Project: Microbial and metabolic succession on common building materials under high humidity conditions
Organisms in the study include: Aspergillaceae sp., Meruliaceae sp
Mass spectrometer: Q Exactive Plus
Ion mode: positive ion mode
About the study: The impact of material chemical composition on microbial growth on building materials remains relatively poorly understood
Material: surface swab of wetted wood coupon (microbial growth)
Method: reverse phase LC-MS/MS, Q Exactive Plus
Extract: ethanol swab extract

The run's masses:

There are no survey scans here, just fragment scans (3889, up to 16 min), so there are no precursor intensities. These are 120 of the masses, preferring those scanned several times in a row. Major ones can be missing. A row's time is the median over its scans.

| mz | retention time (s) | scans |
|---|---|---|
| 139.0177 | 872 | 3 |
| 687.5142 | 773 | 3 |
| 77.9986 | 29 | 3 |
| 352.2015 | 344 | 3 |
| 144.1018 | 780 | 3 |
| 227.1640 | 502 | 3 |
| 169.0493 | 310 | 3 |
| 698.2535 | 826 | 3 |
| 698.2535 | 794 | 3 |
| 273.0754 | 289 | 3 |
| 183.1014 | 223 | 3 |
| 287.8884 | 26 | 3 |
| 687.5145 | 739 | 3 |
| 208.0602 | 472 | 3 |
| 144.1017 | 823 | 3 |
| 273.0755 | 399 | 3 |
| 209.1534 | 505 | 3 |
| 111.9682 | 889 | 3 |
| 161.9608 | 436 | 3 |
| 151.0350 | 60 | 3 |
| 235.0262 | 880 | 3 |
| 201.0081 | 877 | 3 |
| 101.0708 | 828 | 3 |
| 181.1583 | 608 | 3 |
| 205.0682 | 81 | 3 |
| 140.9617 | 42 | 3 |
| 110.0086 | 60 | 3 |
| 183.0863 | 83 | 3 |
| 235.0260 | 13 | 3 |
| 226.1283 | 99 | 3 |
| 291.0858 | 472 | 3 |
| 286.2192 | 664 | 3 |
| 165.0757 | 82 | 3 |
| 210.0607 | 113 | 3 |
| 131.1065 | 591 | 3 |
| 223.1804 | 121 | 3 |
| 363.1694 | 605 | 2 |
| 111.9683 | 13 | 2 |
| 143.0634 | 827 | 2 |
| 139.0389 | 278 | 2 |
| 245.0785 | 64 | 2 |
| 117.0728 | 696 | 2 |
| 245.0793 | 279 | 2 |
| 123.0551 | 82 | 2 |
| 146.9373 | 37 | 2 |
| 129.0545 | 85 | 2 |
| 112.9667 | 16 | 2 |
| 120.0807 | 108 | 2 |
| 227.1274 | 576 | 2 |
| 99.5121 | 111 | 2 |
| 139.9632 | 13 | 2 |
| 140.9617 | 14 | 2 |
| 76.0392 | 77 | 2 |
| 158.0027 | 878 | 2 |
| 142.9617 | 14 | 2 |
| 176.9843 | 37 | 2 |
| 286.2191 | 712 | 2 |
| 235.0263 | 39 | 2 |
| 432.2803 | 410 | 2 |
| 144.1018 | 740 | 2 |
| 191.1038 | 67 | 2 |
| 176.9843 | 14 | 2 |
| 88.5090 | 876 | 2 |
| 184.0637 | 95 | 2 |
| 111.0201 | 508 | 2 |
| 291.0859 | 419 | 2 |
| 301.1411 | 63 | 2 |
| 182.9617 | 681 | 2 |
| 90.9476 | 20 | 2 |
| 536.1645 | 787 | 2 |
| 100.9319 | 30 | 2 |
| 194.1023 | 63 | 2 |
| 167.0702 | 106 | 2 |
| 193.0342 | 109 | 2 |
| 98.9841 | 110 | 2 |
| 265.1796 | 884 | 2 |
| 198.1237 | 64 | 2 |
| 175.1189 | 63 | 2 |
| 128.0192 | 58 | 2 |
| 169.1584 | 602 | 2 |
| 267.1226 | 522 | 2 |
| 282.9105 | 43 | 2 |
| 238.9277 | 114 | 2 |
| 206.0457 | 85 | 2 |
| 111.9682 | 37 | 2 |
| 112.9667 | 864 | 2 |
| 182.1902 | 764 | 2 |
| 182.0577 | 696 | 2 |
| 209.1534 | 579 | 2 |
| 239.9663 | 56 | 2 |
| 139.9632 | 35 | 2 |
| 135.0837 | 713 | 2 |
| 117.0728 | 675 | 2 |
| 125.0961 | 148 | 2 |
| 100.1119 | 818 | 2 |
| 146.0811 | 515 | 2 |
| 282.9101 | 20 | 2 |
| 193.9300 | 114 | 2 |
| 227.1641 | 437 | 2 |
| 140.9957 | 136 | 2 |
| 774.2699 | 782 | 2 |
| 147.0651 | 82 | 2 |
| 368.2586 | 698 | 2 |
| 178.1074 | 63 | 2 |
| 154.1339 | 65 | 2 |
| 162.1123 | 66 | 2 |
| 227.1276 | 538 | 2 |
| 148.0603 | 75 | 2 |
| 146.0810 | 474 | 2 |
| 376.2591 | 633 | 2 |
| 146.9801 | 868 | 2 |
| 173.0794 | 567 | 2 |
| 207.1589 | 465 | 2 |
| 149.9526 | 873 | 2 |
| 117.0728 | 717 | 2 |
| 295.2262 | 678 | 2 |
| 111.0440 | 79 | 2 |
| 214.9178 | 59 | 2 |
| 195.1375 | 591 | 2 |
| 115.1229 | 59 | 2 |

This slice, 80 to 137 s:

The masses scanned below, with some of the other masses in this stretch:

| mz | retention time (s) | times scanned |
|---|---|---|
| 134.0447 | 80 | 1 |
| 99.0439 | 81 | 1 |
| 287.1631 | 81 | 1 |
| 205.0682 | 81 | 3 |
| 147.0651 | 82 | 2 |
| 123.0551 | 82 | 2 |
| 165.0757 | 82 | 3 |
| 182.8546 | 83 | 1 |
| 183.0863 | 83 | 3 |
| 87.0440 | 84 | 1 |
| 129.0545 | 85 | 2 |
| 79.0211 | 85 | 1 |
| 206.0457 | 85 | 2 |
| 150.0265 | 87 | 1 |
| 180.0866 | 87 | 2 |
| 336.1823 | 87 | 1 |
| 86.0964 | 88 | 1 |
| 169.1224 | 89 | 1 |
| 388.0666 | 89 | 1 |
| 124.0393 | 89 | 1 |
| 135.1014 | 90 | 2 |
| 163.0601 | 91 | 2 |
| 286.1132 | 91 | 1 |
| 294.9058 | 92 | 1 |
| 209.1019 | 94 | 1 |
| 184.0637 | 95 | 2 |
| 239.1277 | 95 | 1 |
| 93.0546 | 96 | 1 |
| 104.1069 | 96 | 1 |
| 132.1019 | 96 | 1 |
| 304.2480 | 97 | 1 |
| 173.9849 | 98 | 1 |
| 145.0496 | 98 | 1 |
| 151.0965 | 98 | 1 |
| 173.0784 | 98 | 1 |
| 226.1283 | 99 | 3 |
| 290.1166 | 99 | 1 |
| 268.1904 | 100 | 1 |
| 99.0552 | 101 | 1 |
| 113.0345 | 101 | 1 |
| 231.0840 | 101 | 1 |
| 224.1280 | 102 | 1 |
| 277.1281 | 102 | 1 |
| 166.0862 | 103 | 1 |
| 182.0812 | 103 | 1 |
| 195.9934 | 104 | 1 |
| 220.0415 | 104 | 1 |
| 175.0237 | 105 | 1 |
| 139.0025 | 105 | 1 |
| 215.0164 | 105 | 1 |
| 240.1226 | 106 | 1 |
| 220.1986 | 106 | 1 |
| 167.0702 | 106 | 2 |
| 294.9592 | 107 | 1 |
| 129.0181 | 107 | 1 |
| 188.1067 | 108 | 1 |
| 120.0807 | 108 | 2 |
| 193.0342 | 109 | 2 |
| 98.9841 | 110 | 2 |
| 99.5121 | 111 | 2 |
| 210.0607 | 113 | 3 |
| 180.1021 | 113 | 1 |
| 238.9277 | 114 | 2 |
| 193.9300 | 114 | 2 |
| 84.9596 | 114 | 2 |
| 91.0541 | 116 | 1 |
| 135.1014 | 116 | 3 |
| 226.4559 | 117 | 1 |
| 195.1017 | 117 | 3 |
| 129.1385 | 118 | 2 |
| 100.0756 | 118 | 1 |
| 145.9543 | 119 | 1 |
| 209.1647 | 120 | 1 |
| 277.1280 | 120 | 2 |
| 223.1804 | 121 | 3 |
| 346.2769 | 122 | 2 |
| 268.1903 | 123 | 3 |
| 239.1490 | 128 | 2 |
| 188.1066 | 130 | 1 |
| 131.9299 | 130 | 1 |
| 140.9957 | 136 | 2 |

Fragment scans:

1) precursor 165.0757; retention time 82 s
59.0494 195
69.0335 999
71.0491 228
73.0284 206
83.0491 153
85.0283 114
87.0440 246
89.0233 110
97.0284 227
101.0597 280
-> The ion is C6H13O5+. Estimated probability 1.00.

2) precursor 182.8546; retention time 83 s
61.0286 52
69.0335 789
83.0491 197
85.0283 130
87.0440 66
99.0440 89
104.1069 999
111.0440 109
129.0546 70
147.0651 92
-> No confident formula. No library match.

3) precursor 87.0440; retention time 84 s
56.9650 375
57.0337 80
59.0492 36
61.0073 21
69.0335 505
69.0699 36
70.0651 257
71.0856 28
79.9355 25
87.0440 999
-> Losses from the precursor: H2O to 69.0335, CH2O to 57.0337. Fragments with one fitting formula: 69.0335 C4H5O+, 59.0492 C3H7O+, 57.0337 C3H5O+. No confident formula. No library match.

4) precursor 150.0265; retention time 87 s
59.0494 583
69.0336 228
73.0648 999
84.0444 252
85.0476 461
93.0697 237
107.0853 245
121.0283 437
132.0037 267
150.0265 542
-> Ion formula probably C8H5O3+. What was isolated is the M+1 isotope of that ion.

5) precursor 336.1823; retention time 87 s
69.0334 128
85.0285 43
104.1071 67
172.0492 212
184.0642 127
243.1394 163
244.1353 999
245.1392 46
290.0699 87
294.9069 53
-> Fragments with one fitting formula: 104.1071 C5H14NO+, 69.0334 C4H5O+. No confident formula. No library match.

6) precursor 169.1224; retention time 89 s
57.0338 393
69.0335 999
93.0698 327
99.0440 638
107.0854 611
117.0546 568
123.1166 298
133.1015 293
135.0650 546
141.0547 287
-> Likely formula C10H16O2 ([M+H]+, ion C10H17O2+). Estimated probability 0.91.

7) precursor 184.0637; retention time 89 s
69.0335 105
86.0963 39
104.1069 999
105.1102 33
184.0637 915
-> The ion is C5H14NO4S+. Estimated probability 1.00. Likely class: Organic sulfuric acids and derivatives.

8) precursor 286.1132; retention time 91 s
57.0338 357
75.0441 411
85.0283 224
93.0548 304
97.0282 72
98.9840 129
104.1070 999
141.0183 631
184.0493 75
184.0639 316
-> The ion is C9H20NO9+. Estimated probability 1.00.

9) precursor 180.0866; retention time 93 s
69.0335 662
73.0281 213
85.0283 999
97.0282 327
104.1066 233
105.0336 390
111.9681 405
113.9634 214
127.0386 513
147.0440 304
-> The ion is C6H14NO5+. Estimated probability 0.98.

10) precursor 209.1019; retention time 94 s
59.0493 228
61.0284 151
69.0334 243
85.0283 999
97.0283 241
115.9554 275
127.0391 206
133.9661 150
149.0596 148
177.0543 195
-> Likely formula C8H16O6 ([M+H]+, ion C8H17O6+). Estimated probability 0.89. Likely class: Organooxygen compounds.
Candidates for C8H16O6 [M+H]+, with the chance of each: Eleutheroside C, CCOC1OC(CO)C(O)C(O)C1O 34%; other 66%

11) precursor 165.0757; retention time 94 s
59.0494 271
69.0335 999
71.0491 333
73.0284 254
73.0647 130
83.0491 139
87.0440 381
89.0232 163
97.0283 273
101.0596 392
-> Likely formula C6H12O5 ([M+H]+, ion C6H13O5+). Estimated probability 0.98.
Candidates for C6H12O5 [M+H]+, with the chance of each: 2-o-methylxylose, COC(C=O)C(O)C(O)CO 4%; 3,3,4-trihydroxy-2-methoxypentanal, COC(C=O)C(O)(O)C(C)O 3%; 3-O-Methyl-xylose, COC(C(O)C=O)C(O)CO 3%; COC(C(=O)O)C(O)C(C)O (in silico) 3%; other 87%

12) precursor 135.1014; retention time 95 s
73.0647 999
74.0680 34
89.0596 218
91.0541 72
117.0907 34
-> The ion is C6H15O3+. Estimated probability 1.00. Likely class: Organooxygen compounds. May be an in-source fragment.

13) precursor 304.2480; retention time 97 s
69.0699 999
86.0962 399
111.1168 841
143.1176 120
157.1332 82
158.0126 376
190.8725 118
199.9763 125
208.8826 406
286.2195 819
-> The ion is C16H34NO4+. Estimated probability 0.94.

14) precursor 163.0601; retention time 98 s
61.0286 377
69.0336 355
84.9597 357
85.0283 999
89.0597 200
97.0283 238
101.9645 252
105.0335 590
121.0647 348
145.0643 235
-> The ion is C6H11O5+. Estimated probability 1.00.

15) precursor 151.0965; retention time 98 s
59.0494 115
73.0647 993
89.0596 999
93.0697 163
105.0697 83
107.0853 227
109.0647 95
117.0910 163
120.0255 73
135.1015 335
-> Likely formula C6H14O4 ([M+H]+, ion C6H15O4+). Estimated probability 0.95. Likely class: Organooxygen compounds.
Candidates for C6H14O4 [M+H]+, with the chance of each: Triethylene glycol, OCCOCCOCCO 37%; 1-ethoxy-2-(2-hydroperoxyethoxy)ethane, CCOCCOCCOO 13%; other 50%

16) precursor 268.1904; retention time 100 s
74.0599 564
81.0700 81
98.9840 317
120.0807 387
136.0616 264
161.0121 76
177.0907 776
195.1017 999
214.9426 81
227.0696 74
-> Likely formula C15H25NO3 ([M+H]+, ion C15H26NO3+). Estimated probability 0.81.
Candidates for C15H25NO3 [M+H]+, with the chance of each: 1-(tert-butylamino)-3-(2-ethoxyphenoxy)propan-2-ol, CCOc1ccccc1OCC(O)CNC(C)(C)C 35%; COc1cc(C)ccc1OCC(O)CNC(C)(C)C 3%; other 62%

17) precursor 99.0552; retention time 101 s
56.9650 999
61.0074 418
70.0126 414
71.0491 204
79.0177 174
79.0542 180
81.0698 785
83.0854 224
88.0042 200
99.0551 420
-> Likely formula C4H6N2O ([M+H]+, ion C4H7N2O+).

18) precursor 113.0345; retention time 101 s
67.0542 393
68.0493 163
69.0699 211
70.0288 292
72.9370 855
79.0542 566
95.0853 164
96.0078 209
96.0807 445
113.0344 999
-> Losses from the precursor: NH3 to 96.0078, HNCO to 70.0288. Likely formula C4H4N2O2 ([M+H]+, ion C4H5N2O2+). Much of the strong signal is not assigned to this ion.

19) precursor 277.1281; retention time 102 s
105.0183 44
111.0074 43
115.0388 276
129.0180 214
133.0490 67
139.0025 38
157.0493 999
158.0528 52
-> [M+H]+, C12H20O7, CCOC(=O)CC(O)(CC(=O)OCC)C(=O)OCC, Triethyl citrate [level 2]. Compound class: Organic acids and derivatives > Carboxylic acids and derivatives.

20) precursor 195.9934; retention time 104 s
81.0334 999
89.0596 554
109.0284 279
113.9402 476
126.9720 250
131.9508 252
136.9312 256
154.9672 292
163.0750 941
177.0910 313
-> Reads as metal adduct ion. Estimated probability 0.69.

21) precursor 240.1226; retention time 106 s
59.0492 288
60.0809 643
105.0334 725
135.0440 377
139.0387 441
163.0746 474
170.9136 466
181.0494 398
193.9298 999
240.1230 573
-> Losses from the precursor: C3H9N to 181.0494. The ion is C12H18NO4+. Estimated probability 0.94. Likely class: Carboxylic acids and derivatives.
Candidates for C12H17NO4 [M]+, with the chance of each: 3-(3,4-dihydroxyphenyl)-2-(trimethylazaniumyl)propanoate, C[N+](C)(C)C(Cc1ccc(O)c(O)c1)C(=O)[O-] 36%; other 64%

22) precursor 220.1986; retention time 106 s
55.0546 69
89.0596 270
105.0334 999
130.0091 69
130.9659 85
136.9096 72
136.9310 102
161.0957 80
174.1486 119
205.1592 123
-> Ion formula probably C12H27O3+. What was isolated is the M+1 isotope of that ion.

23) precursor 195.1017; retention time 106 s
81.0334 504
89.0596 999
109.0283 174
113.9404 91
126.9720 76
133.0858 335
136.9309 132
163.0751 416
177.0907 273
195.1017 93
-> Likely formula C11H14O3 ([M+H]+, ion C11H15O3+). Estimated probability 0.91.

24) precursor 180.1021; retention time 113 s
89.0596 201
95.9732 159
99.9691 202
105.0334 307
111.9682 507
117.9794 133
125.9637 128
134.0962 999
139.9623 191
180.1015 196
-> Likely formula C10H13NO2 ([M+H]+, ion C10H14NO2+). Estimated probability 0.90.
Candidates for C10H13NO2 [M+H]+, with the chance of each: CC(N)(Cc1ccccc1)C(=O)O 24%; 3-Methyl-phenylalanine, Cc1cccc(CC(N)C(=O)O)c1 4%; 2-(5-ethyl-2-pyridinyl)propanoic acid, CCc1ccc(C(C)C(=O)O)nc1 3%; N-Methylphenylalanine, CNC(Cc1ccccc1)C(=O)O 3%; other 66%

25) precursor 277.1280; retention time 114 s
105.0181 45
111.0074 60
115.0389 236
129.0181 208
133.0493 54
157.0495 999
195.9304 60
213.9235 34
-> Triethyl citrate, C12H20O7, [M+H]+, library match (level 2). SMILES CCOC(=O)CC(O)(CC(=O)OCC)C(=O)OCC. Compound class: Carboxylic acids and derivatives.

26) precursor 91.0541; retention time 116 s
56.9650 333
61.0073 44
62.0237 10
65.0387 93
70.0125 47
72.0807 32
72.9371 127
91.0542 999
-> Ion formula probably C7H7+.

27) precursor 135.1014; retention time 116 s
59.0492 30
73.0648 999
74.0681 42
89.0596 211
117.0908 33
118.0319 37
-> The ion is C6H15O3+. Estimated probability 1.00. Likely class: Organooxygen compounds.

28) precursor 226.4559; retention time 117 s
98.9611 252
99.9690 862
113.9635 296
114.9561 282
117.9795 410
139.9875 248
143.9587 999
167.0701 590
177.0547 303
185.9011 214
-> No confident formula. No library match.

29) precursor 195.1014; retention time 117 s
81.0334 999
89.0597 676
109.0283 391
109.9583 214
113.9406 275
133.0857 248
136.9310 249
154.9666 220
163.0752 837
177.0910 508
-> Likely formula C11H14O3 ([M+H]+, ion C11H15O3+). Estimated probability 0.91.

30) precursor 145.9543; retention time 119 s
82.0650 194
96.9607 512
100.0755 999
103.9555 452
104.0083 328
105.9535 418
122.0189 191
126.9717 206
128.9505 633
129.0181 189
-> Reads as inorganic or metal-containing ion. Estimated probability 0.80.

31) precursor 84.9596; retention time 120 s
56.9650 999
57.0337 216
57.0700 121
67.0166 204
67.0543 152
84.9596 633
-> Losses from the precursor: CO to 56.9650. No confident formula. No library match.

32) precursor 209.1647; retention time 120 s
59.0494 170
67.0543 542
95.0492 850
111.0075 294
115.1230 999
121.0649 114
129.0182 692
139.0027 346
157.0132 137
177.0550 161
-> Ion formula probably C12H21N2O+. The call may need more than this one scan. Estimated probability 0.80.
Candidates for C12H20N2O [M+H]+, with the chance of each: 1-(2,6-dimethylpiperazin-1-yl)hexa-2,4-dien-1-one, CC=CC=CC(=O)N1C(C)CNCC1C 10%; 1-[(2R,5S)-2,5-dimethylpiperazin-1-yl]hexa-2,4-dien-1-one, CC=CC=CC(=O)N1CC(C)NCC1C 8%; 1-(3,5-dimethylpiperazin-1-yl)hexa-2,4-dien-1-one, CC=CC=CC(=O)N1CC(C)NC(C)C1 3%; other 79%

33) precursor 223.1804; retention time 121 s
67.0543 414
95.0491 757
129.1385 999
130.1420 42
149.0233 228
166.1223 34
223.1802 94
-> Likely formula C13H22N2O ([M+H]+, ion C13H23N2O+). Estimated probability 0.99.
Candidates for C13H22N2O [M+H]+, with the chance of each: Nigragillin, CC=CC=CC(=O)N1CC(C)N(C)CC1C 28%; 1-(2,4,6-trimethylpiperazin-1-yl)hexa-2,4-dien-1-one, CC=CC=CC(=O)N1C(C)CN(C)CC1C 10%; other 62%

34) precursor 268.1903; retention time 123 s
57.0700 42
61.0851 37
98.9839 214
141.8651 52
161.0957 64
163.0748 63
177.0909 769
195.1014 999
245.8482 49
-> The ion is C15H26NO3+. Estimated probability 0.99.

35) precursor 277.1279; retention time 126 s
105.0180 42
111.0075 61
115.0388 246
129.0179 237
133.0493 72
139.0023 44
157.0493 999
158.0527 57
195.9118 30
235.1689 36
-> Neutral formula C12H20O7 ([M+H]+); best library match Triethyl citrate, SMILES CCOC(=O)CC(O)(CC(=O)OCC)C(=O)OCC. Belongs to Organic acids and derivatives > Carboxylic acids and derivatives.

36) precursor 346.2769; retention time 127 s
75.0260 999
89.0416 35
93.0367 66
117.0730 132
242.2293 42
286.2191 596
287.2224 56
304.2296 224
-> Best formula C19H39NO2S as [M+H]+; not identified further.

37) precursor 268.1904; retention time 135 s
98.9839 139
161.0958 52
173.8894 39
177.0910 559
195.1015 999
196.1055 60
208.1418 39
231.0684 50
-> The ion is C15H26NO3+. Estimated probability 0.99.

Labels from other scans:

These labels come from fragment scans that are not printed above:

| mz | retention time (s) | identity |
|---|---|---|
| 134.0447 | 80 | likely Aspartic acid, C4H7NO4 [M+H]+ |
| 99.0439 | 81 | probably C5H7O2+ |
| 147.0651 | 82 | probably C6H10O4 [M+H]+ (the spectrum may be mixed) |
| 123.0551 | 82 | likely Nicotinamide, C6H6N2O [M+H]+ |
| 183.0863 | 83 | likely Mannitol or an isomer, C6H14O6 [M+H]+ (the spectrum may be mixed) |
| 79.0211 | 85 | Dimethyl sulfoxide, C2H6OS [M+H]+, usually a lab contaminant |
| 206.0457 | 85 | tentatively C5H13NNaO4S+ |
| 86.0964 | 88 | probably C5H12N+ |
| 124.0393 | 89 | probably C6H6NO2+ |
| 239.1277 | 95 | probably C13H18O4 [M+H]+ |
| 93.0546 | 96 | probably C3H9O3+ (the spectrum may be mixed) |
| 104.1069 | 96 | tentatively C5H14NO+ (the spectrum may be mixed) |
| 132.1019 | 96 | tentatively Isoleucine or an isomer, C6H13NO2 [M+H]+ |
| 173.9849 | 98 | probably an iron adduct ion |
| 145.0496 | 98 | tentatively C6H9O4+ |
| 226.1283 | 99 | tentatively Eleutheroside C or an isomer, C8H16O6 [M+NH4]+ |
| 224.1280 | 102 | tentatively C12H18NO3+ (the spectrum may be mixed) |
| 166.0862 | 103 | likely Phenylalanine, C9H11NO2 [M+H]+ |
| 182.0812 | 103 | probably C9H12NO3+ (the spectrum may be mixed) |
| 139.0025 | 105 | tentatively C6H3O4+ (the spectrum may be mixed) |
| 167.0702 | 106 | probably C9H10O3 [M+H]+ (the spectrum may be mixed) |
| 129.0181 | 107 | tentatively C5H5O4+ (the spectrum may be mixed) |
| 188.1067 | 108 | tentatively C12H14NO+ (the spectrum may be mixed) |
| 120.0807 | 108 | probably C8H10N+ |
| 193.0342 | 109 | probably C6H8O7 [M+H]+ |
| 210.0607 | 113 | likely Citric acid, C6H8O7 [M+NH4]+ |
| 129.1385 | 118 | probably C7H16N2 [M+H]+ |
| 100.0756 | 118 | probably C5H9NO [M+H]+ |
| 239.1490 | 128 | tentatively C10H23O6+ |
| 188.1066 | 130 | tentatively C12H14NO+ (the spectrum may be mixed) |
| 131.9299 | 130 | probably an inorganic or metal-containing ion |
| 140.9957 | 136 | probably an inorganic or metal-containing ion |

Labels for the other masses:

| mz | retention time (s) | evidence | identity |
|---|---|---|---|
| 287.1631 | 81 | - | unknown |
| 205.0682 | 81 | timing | probably [M+Na]+ of the molecule that gives 183.0863 (likely Mannitol or an isomer) |
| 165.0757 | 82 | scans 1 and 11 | probably C6H12O5 [M+H]+ |
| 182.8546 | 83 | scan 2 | unknown |
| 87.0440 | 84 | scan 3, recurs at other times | unknown (perhaps background, or a peak's tail) |
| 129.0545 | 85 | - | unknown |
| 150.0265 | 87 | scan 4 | perhaps an isotope peak of C8H5O3+ |
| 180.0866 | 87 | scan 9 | C6H14NO5+ |
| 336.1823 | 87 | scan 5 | unknown |
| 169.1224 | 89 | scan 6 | probably C10H16O2 [M+H]+ |
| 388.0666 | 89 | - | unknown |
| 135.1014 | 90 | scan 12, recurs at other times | C6H15O3+ (perhaps background, or a peak's tail) |
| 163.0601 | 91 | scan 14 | C6H11O5+ |
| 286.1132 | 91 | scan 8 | C9H20NO9+ |
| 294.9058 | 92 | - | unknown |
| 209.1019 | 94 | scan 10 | probably C8H16O6 [M+H]+ |
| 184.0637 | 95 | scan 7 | C5H14NO4S+ |
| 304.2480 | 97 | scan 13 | C16H34NO4+ |
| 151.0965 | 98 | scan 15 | probably C6H14O4 [M+H]+ |
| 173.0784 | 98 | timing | probably [M+Na]+ of the molecule that gives 151.0965 (C6H14O4) |
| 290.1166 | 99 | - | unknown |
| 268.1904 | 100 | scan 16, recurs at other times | probably C15H25NO3 [M+H]+ (perhaps background, or a peak's tail) |
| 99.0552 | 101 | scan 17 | probably C4H6N2O [M+H]+ |
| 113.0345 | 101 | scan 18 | probably C4H4N2O2 [M+H]+ (the spectrum may be mixed) |
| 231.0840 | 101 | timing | probably [M+Na]+ of the molecule that gives 226.1283 (tentatively Eleutheroside C or an isomer) |
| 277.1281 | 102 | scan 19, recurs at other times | putatively Triethyl citrate, C12H20O7 [M+H]+, usually a lab contaminant (perhaps background, or a peak's tail) |
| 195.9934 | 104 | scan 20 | probably a metal adduct ion |
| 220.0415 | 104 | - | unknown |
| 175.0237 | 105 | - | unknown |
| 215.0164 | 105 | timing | probably [M+Na]+ of the molecule that gives 193.0342 (C6H8O7) |
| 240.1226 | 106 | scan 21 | C12H18NO4+ |
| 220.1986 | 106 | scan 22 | perhaps an isotope peak of C12H27O3+ |
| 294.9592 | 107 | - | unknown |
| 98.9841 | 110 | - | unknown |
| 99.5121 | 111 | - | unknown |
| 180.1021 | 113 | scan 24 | probably C10H13NO2 [M+H]+ |
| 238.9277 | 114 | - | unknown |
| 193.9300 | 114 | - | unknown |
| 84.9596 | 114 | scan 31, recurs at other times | unknown (perhaps background, or a peak's tail) |
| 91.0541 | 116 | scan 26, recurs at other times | tentatively C7H7+ (perhaps background, or a peak's tail) |
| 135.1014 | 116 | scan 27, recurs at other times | C6H15O3+ (perhaps background, or a peak's tail) |
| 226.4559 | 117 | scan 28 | unknown |
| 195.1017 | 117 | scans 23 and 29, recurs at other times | probably C11H14O3 [M+H]+ (perhaps background, or a peak's tail) |
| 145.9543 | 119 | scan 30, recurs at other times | probably an inorganic or metal-containing ion (perhaps background, or a peak's tail) |
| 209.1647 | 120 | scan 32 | tentatively C12H21N2O+ |
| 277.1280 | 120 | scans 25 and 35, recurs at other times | putatively Triethyl citrate, C12H20O7 [M+H]+, usually a lab contaminant (perhaps background, or a peak's tail) |
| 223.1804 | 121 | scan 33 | probably C13H22N2O [M+H]+ |
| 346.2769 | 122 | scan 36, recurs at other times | probably C19H39NO2S [M+H]+ (perhaps background, or a peak's tail) |
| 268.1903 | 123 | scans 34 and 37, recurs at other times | C15H26NO3+ (perhaps background, or a peak's tail) |

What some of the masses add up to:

- At 83 s, 2 masses probably come from one molecule, likely Mannitol or an isomer (C6H14O6): 183.0863 [M+H]+ and 205.0682 [M+Na]+.
- At 98 s, 2 masses probably come from one molecule, C6H14O4: 151.0965 [M+H]+ and 173.0784 [M+Na]+.
- At 99 s, 2 masses probably come from one molecule, tentatively Eleutheroside C or an isomer (C8H16O6): 226.1283 [M+NH4]+ and 231.0840 [M+Na]+.
- At 109 s, 2 masses probably come from one molecule, C6H8O7: 193.0342 [M+H]+ and 215.0164 [M+Na]+.